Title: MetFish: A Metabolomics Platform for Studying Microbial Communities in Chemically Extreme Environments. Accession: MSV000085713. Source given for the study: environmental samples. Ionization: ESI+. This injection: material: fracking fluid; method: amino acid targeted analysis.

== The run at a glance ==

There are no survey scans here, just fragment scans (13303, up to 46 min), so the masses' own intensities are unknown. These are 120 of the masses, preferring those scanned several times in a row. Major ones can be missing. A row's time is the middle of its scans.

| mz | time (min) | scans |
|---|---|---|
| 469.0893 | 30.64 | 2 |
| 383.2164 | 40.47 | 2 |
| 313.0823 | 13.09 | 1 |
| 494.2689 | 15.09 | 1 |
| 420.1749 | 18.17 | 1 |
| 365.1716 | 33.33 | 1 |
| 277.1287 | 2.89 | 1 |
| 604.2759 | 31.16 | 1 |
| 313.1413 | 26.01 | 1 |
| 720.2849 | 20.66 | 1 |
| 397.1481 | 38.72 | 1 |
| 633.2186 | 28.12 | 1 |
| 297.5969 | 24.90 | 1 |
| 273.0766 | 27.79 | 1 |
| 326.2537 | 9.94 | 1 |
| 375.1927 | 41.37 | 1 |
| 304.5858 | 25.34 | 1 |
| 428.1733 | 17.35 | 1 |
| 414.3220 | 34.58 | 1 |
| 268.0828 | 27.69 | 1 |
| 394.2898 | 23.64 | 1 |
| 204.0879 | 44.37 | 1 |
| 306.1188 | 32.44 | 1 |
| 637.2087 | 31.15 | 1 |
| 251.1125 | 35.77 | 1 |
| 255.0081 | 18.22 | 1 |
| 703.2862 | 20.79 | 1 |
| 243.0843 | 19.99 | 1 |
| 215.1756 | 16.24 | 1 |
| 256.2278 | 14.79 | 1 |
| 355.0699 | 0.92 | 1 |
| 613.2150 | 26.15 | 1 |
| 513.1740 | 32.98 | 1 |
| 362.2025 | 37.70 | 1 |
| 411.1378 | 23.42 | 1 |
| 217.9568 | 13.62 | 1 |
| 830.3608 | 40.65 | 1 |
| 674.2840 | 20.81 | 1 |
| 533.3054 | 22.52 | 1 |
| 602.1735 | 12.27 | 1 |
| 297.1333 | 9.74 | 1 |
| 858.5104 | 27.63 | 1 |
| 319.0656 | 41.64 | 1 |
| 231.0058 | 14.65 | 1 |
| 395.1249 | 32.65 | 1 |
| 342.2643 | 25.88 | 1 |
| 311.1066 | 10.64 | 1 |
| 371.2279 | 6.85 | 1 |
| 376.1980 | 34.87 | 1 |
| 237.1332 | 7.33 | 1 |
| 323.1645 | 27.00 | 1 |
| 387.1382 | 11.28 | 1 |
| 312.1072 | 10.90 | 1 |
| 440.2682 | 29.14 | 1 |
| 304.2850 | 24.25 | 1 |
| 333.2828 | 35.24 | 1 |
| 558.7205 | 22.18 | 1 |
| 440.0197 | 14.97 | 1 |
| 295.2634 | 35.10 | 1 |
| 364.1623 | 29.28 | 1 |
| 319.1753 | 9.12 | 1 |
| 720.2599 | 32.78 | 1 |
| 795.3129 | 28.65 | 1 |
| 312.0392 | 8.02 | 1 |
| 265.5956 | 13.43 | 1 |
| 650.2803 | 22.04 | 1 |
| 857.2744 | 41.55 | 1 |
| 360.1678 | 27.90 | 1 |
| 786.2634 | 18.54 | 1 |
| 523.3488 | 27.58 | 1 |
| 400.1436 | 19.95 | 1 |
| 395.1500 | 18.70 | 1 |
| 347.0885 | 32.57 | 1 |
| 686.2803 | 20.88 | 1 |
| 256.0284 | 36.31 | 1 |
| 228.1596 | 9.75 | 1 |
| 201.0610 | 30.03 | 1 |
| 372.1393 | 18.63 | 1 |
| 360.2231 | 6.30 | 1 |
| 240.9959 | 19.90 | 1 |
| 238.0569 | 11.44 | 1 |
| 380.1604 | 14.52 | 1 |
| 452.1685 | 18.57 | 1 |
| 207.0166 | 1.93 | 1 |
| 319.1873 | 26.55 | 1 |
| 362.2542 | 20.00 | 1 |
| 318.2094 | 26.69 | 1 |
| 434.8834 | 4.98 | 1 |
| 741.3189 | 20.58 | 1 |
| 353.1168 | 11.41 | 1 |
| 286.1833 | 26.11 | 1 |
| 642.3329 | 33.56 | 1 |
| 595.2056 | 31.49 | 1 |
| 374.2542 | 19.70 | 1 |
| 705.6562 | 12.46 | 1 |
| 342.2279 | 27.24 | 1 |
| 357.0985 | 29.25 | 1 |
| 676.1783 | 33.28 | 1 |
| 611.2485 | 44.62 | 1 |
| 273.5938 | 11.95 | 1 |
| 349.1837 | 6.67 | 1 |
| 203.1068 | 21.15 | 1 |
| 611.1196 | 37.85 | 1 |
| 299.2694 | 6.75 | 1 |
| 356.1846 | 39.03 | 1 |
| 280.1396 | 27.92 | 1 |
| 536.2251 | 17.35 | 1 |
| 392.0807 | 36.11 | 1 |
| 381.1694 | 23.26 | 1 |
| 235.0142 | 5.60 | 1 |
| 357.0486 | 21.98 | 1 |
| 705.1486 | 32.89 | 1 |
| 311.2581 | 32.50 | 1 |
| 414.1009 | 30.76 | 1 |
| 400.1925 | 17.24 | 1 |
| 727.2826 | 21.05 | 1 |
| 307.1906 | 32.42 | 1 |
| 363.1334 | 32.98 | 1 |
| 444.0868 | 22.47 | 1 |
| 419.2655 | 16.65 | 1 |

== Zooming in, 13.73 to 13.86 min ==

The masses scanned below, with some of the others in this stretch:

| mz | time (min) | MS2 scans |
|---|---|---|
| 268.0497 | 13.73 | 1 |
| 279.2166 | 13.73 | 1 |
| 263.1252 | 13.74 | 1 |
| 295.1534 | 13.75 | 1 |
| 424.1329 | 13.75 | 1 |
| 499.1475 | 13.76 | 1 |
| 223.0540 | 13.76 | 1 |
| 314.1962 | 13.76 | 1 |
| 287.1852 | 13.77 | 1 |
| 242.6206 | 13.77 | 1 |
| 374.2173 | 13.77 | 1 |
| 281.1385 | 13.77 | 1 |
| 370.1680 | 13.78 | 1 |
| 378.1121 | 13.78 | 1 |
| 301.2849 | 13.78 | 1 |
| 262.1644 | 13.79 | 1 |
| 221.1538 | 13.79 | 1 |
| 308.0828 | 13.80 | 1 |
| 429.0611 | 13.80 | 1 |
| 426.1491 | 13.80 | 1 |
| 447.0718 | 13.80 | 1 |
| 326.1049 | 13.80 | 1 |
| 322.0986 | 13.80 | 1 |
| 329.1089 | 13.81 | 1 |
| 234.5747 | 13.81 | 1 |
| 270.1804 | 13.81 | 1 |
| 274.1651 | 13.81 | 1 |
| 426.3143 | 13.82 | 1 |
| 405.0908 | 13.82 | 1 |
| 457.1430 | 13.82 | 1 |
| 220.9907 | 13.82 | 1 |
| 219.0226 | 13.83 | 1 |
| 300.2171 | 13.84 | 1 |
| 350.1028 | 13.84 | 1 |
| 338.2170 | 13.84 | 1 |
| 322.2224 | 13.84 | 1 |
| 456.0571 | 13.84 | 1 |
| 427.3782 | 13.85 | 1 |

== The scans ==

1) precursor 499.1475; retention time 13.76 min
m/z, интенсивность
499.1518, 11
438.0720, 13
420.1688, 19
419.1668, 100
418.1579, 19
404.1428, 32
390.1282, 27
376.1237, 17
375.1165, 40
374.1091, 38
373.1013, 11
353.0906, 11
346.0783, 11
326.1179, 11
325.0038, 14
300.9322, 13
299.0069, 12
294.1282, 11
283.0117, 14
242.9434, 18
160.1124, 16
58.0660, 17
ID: Losses from the precursor: C6H10O4 to 353.0906. By mass alone: 160.1124 C11H14N+, 58.0660 C3H8N+.

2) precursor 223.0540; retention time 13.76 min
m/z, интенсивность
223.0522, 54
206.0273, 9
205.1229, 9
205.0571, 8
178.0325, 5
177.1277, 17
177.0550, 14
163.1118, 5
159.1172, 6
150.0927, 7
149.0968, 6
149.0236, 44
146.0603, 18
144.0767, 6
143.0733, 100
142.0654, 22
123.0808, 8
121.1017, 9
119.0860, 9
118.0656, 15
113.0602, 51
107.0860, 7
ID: By mass alone: 142.0654 C10H8N+, 119.0860 C9H11+, 118.0656 C8H8N+, 107.0860 C8H11+.

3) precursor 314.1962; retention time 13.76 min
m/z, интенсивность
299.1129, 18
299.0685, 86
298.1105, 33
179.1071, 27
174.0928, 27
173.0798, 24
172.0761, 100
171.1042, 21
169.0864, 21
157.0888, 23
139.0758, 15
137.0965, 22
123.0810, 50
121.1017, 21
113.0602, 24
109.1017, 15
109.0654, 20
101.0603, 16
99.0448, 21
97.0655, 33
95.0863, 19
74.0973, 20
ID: By mass alone: 123.0810 C8H11O+, 121.1017 C9H13+, 113.0602 C6H9O2+, 109.1017 C8H13+, 109.0654 C7H9O+, 101.0603 C5H9O2+, 99.0448 C5H7O2+, 97.0655 C6H9O+, 95.0863 C7H11+, 74.0973 C4H12N+.

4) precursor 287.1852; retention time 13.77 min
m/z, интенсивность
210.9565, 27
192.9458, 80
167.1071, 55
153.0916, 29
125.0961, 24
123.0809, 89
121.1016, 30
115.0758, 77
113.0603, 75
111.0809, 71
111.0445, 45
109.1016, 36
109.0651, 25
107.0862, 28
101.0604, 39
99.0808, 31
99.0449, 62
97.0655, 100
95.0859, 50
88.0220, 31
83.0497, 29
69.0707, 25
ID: By mass alone: 123.0809 C8H11O+, 121.1016 C9H13+, 115.0758 C6H11O2+, 113.0603 C6H9O2+, 111.0809 C7H11O+, 111.0445 C6H7O2+, 109.1016 C8H13+, 109.0651 C7H9O+, 107.0862 C8H11+, 101.0604 C5H9O2+, 99.0808 C6H11O+, 99.0449 C5H7O2+, 97.0655 C6H9O+, 95.0859 C7H11+, 83.0497 C5H7O+, 69.0707 C5H9+.

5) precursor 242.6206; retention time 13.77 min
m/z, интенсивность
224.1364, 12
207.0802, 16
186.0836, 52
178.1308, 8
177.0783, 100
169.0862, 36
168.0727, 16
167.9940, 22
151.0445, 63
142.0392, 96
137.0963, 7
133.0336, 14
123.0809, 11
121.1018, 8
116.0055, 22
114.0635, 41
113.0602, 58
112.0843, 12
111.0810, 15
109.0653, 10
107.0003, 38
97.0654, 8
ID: No annotation.

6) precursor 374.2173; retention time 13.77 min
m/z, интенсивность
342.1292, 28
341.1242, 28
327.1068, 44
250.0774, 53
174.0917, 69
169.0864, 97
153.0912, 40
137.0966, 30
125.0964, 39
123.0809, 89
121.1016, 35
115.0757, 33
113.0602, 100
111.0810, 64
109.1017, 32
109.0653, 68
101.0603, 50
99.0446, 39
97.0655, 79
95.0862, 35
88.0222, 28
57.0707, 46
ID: Ranked ion formulas (unconfirmed): C18H32NO7+, score 0.61. Under C18H32NO7+: assigned ions: 169.0864 C9H13O3+, 153.0912 C9H13O2+, 137.0966 C9H13O+, 125.0964 C8H13O+, 123.0809 C8H11O+, 121.1016 C9H13+, 115.0757 C6H11O2+, 113.0602 C6H9O2+, 111.0810 C7H11O+, 109.1017 C8H13+, 109.0653 C7H9O+, 101.0603 C5H9O2+, 99.0446 C5H7O2+, 97.0655 C6H9O+, 95.0862 C7H11+, 57.0707 C4H9+.

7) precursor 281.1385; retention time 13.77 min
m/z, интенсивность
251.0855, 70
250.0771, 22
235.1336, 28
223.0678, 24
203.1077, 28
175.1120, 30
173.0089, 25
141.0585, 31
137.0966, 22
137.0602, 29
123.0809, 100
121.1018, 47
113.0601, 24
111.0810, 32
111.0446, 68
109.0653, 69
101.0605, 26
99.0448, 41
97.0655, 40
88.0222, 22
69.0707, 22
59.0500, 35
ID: Tentatively Phaseic acid, CC(C=CC1(O)C2(C)COC1(C)CC(=O)C2)=CC(=O)O (C15H20O5, [M+H]+).
Fragment ions: 235.1336 C14H19O3+ (CH2O2 lost) | 203.1077 C13H15O2+ (C2H6O3 lost) | 175.1120 C12H15O+ (C3H6O4 lost) | 137.0966 C9H13O+ (C6H8O4 lost) | 137.0602 C8H9O2+ (C7H12O3 lost) | 123.0809 C8H11O+ (C7H10O4 lost) | 121.1018 C9H13+ (C6H8O5 lost) | 113.0601 C6H9O2+ (C9H12O3 lost) | 111.0810 C7H11O+ (C8H10O4 lost) | 111.0446 C6H7O2+ (C9H14O3 lost) | 109.0653 C7H9O+ (C8H12O4 lost) | 101.0605 C5H9O2+ (C10H12O3 lost) | 99.0448 C5H7O2+ (C10H14O3 lost) | 97.0655 C6H9O+ (C9H12O4 lost) | 69.0707 C5H9+ | 59.0500 C3H7O+
Chance of each structure for C15H20O5 [M+H]+: Phaseic acid, CC(C=CC1(O)C2(C)COC1(C)CC(=O)C2)=CC(=O)O (0.54) | (8alpha)-sclerotiorumin B, COC1=CC(=O)OC1(C)C(C)CC1(C)OC=C(C)C1=O (0.15) | CC(=CC(=O)O)C=C(O)C1(O)C(C)=CC(=O)CC1(C)C (0.03) | something else (0.28)

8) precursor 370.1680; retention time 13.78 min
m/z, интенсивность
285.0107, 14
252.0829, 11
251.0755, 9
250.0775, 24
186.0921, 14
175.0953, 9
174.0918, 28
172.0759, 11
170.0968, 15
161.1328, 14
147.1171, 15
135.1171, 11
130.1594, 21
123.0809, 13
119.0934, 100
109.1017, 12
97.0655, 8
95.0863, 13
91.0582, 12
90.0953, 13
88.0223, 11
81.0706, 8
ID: By mass alone: 161.1328 C12H17+, 147.1171 C11H15+, 135.1171 C10H15+, 130.1594 C8H20N+, 123.0809 C8H11O+, 109.1017 C8H13+, 97.0655 C6H9O+, 95.0863 C7H11+, 81.0706 C6H9+.

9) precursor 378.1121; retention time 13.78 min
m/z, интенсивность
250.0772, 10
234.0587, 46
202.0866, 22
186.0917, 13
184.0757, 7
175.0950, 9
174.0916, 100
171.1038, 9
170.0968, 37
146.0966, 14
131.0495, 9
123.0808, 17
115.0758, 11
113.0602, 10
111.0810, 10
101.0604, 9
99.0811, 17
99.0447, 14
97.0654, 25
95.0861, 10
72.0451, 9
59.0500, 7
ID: Likely formula C17H19N3O5S ([M+H]+, ion C17H20N3O5S+).
Fragment ions: 234.0587 C12H12NO2S+ (C5H8N2O3 lost) | 202.0866 C12H12NO2+ (C5H8N2O3S lost) | 186.0917 C12H12NO+ (C5H8N2O4S lost) | 146.0966 C10H12N+ | 131.0495 C9H7O+ | 123.0808 C8H11O+ | 115.0758 C6H11O2+ | 113.0602 C6H9O2+ | 111.0810 C7H11O+ | 101.0604 C5H9O2+ | 99.0811 C6H11O+ | 99.0447 C5H7O2+ | 97.0654 C6H9O+ | 95.0861 C7H11+ | 72.0451 C3H6NO+ | 59.0500 C3H7O+

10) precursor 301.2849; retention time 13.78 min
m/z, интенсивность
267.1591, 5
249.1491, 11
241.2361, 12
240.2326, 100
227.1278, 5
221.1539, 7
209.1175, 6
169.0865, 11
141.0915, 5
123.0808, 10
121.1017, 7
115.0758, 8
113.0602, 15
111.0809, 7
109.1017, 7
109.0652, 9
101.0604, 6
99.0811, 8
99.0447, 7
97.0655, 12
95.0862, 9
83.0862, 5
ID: Ion formula probably C17H37N2O2+.
Fragment ions: 240.2326 C15H30NO+ (C2H7NO lost) | 141.0915 C8H13O2+ | 123.0808 C8H11O+ | 121.1017 C9H13+ | 115.0758 C6H11O2+ (C11H26N2 lost) | 113.0602 C6H9O2+ | 111.0809 C7H11O+ | 109.1017 C8H13+ | 109.0652 C7H9O+ | 101.0604 C5H9O2+ | 99.0811 C6H11O+ | 99.0447 C5H7O2+ | 97.0655 C6H9O+ | 95.0862 C7H11+ | 83.0862 C6H11+
Chance of each structure for C17H36N2O2 [M+H]+: lauramidopropyl dimethylamine oxide, CCCCCCCCCCCC(=O)NCCC[N+](C)(C)[O-] (0.38) | something else (0.62)

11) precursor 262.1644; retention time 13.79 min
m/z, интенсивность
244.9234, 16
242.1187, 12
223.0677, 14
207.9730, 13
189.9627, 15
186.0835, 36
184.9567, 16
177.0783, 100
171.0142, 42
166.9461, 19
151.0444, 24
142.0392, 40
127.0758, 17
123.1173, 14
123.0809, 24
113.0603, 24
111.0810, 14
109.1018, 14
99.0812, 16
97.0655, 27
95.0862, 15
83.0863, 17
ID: By mass alone: 127.0758 C7H11O2+, 123.1173 C9H15+, 113.0603 C6H9O2+, 111.0810 C7H11O+, 109.1018 C8H13+, 99.0812 C6H11O+, 97.0655 C6H9O+, 95.0862 C7H11+, 83.0863 C6H11+.

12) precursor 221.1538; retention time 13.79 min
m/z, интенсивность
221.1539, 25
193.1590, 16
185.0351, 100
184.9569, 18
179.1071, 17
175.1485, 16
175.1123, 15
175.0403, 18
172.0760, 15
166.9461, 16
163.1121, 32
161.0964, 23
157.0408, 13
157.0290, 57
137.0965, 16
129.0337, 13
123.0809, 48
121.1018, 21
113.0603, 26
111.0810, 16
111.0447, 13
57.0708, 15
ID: The ion is C14H21O2+.
Fragment ions: 221.1539 C14H21O2+ (precursor) | 193.1590 C13H21O+ (CO lost) | 179.1071 C11H15O2+ (C3H6 lost) | 175.1485 C13H19+ (CH2O2 lost) | 175.1123 C12H15O+ (C2H6O lost) | 163.1121 C11H15O+ (C3H6O lost) | 161.0964 C11H13O+ (C3H8O lost) | 137.0965 C9H13O+ (C5H8O lost) | 123.0809 C8H11O+ (C6H10O lost) | 121.1018 C9H13+ (C5H8O2 lost) | 113.0603 C6H9O2+ (C8H12 lost) | 111.0810 C7H11O+ (C7H10O lost) | 111.0447 C6H7O2+ (C8H14 lost) | 57.0708 C4H9+ (C10H12O2 lost)

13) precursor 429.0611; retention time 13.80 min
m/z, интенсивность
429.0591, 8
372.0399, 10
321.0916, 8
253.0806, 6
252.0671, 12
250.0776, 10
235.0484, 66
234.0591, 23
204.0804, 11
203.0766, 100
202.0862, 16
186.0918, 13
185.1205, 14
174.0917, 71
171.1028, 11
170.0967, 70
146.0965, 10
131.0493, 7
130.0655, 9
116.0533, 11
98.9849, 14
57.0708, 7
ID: By mass alone: 146.0965 C10H12N+, 130.0655 C9H8N+, 57.0708 C4H9+.

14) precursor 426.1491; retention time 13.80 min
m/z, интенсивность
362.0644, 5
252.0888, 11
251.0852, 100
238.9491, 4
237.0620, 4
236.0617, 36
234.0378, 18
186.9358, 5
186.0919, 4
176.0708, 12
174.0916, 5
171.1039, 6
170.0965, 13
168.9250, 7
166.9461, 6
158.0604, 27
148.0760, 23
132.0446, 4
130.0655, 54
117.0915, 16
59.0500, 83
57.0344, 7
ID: Likely formula C22H23N3O4S ([M+H]+, ion C22H24N3O4S+).
Fragment ions: 251.0852 C12H15N2O2S+ (C10H9NO2 lost) | 236.0617 C11H12N2O2S+• | 234.0378 C15H8NS+ (C7H16N2O4 lost) | 176.0708 C10H10NO2+ | 158.0604 C10H8NO+ | 148.0760 C9H10NO+ | 132.0446 C8H6NO+ | 130.0655 C9H8N+ | 117.0915 C6H13O2+ | 59.0500 C3H7O+ | 57.0344 C3H5O+

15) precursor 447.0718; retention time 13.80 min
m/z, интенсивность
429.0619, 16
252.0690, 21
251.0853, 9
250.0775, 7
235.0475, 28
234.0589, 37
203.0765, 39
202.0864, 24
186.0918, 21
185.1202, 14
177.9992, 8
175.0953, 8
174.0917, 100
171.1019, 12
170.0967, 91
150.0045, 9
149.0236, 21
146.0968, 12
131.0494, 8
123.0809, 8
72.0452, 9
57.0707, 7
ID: Losses from the precursor: H2O to 429.0619. By mass alone: 146.0968 C10H12N+, 123.0809 C8H11O+, 72.0452 C3H6NO+, 57.0707 C4H9+.

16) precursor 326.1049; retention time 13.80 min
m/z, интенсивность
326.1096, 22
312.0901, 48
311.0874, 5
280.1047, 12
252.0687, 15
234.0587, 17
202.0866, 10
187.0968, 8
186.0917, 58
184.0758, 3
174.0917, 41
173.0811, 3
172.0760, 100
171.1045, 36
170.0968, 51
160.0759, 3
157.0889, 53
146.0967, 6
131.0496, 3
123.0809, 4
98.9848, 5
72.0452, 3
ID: Likely formula C15H19NO5S ([M+H]+, ion C15H20NO5S+).
Fragment ions: 326.1096 C15H20NO5S+ (precursor) | 234.0587 C12H12NO2S+ (C3H8O3 lost) | 202.0866 C12H12NO2+ (C3H8O3S lost) | 186.0917 C12H12NO+ (C3H8O4S lost) | 172.0760 C11H10NO+ (C4H10O4S lost) | 157.0889 C11H11N+• | 146.0967 C10H12N+ (C5H8O5S lost) | 123.0809 C8H11O+
Chance of each structure for C15H19NO5S [M+H]+: CN(C)c1cccc2c(S(=O)(=O)OCC(O)CO)cccc12 (in silico) (0.13) | something else (0.87)

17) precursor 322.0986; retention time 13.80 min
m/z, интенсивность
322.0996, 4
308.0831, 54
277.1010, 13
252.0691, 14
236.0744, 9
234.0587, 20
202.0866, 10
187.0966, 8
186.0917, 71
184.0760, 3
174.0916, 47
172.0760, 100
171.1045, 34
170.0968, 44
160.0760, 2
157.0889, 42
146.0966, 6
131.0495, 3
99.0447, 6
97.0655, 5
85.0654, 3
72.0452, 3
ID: By mass alone: 99.0447 C5H7O2+.

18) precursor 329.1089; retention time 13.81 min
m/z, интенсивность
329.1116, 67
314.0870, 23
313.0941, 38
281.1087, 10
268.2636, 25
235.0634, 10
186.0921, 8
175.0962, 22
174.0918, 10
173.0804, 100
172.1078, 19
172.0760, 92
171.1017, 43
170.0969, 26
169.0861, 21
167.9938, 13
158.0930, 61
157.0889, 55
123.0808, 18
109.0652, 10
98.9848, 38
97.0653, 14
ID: By mass alone: 158.0930 C6H12N3O2+, 123.0808 C8H11O+, 109.0652 C7H9O+, 97.0653 C6H9O+.

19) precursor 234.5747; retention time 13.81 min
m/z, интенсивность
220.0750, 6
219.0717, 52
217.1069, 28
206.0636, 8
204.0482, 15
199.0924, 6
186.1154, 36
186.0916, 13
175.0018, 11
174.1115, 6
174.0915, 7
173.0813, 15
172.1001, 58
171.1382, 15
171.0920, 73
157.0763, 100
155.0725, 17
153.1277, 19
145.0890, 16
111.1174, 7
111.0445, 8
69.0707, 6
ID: Unknown.

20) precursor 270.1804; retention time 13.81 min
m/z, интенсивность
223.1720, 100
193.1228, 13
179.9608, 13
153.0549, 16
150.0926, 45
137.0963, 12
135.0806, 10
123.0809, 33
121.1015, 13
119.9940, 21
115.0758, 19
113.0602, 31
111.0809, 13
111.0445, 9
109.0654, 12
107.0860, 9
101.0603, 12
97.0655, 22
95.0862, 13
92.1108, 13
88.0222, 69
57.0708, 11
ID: By mass alone: 123.0809 C8H11O+, 121.1015 C9H13+, 115.0758 C6H11O2+, 113.0602 C6H9O2+, 111.0809 C7H11O+, 111.0445 C6H7O2+, 109.0654 C7H9O+, 107.0860 C8H11+, 101.0603 C5H9O2+, 97.0655 C6H9O+, 95.0862 C7H11+, 57.0708 C4H9+.

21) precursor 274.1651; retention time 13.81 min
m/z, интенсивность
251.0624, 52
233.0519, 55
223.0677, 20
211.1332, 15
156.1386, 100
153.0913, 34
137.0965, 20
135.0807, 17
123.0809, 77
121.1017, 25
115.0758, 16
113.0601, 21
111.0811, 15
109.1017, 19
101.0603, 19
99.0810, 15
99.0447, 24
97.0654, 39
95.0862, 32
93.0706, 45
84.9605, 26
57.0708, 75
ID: Ion formula probably C13H24NO5+.
Fragment ions: 211.1332 C12H19O3+ (CH5NO2 lost) | 156.1386 C9H18NO+ (C4H6O4 lost) | 153.0913 C9H13O2+ (C4H11NO3 lost) | 137.0965 C9H13O+ (C4H11NO4 lost) | 135.0807 C9H11O+ | 123.0809 C8H11O+ (C5H13NO4 lost) | 121.1017 C9H13+ (C4H11NO5 lost) | 115.0758 C6H11O2+ (C7H13NO3 lost) | 113.0601 C6H9O2+ (C7H15NO3 lost) | 111.0811 C7H11O+ (C6H13NO4 lost) | 109.1017 C8H13+ (C5H11NO5 lost) | 101.0603 C5H9O2+ (C8H15NO3 lost) | 99.0810 C6H11O+ (C7H13NO4 lost) | 99.0447 C5H7O2+ (C8H17NO3 lost) | 97.0654 C6H9O+ (C7H15NO4 lost) | 95.0862 C7H11+ (C6H13NO5 lost) | 93.0706 C7H9+ (C6H15NO5 lost) | 57.0708 C4H9+

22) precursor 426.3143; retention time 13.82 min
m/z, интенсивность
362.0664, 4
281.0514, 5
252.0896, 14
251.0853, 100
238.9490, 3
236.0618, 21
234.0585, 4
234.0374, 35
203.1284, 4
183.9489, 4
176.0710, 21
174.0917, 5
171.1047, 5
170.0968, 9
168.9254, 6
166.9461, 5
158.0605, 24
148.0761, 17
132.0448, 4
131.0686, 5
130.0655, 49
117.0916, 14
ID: By mass alone: 130.0655 C9H8N+, 117.0916 C6H13O2+. Often a marker: 130.0655 (indole methylene); isomers are possible.

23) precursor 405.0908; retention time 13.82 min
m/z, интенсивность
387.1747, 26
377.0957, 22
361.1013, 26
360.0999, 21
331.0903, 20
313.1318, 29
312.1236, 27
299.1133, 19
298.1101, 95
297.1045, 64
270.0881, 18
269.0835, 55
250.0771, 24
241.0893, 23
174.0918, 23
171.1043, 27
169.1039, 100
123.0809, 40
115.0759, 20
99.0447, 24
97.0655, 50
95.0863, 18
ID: Losses from the precursor: CO2 to 361.1013, C2H2O3 to 331.0903. By mass alone: 123.0809 C8H11O+, 115.0759 C6H11O2+, 99.0447 C5H7O2+, 97.0655 C6H9O+, 95.0863 C7H11+.

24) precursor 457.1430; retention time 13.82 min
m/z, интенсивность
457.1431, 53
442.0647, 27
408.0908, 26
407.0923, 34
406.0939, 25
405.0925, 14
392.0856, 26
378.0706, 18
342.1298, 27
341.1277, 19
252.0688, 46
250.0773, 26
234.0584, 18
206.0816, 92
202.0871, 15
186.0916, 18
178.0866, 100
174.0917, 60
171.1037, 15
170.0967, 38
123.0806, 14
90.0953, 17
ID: Unassigned.

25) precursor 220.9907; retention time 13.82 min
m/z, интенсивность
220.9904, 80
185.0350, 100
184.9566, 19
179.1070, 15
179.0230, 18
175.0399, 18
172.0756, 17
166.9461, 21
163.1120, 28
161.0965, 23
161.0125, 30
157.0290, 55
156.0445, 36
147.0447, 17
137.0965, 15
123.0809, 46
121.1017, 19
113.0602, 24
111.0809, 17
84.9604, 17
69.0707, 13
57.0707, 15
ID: No confident match or formula.

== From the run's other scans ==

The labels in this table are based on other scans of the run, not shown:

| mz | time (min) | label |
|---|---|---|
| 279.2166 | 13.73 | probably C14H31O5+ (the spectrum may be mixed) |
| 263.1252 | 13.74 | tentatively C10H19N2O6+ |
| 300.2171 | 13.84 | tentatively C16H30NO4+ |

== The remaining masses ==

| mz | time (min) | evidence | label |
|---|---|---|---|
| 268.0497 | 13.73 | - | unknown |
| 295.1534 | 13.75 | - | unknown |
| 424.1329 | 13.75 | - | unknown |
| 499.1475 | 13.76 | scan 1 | unknown |
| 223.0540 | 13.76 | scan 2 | unknown |
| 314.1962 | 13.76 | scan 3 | unknown |
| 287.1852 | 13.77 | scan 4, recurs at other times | unknown (perhaps background, or a peak's tail) |
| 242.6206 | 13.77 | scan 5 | unknown |
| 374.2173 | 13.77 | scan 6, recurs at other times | unknown (perhaps background, or a peak's tail) |
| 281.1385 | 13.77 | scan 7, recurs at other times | tentatively Phaseic acid, C15H20O5 [M+H]+ (perhaps background, or a peak's tail) |
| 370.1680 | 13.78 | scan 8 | unknown |
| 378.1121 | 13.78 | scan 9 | probably C17H19N3O5S [M+H]+ |
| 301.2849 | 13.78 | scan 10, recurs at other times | tentatively C17H37N2O2+ (perhaps background, or a peak's tail) |
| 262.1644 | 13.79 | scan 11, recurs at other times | unknown (perhaps background, or a peak's tail) |
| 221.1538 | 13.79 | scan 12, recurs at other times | C14H21O2+ (perhaps background, or a peak's tail) |
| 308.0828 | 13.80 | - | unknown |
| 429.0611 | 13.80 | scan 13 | unknown |
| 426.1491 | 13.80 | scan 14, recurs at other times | probably C22H23N3O4S [M+H]+ (perhaps background, or a peak's tail) |
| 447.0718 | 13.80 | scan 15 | unknown |
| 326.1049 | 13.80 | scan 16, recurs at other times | probably C15H19NO5S [M+H]+ (perhaps background, or a peak's tail) |
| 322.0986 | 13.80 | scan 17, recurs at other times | unknown (perhaps background, or a peak's tail) |
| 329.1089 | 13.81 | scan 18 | unknown |
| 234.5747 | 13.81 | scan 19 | unknown |
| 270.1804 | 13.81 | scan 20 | unknown |
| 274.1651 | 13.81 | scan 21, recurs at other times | tentatively C13H24NO5+ (perhaps background, or a peak's tail) |
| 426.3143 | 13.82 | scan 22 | unknown |
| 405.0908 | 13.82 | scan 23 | unknown |
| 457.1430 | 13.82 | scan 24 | unknown |
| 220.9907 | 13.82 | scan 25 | unknown |
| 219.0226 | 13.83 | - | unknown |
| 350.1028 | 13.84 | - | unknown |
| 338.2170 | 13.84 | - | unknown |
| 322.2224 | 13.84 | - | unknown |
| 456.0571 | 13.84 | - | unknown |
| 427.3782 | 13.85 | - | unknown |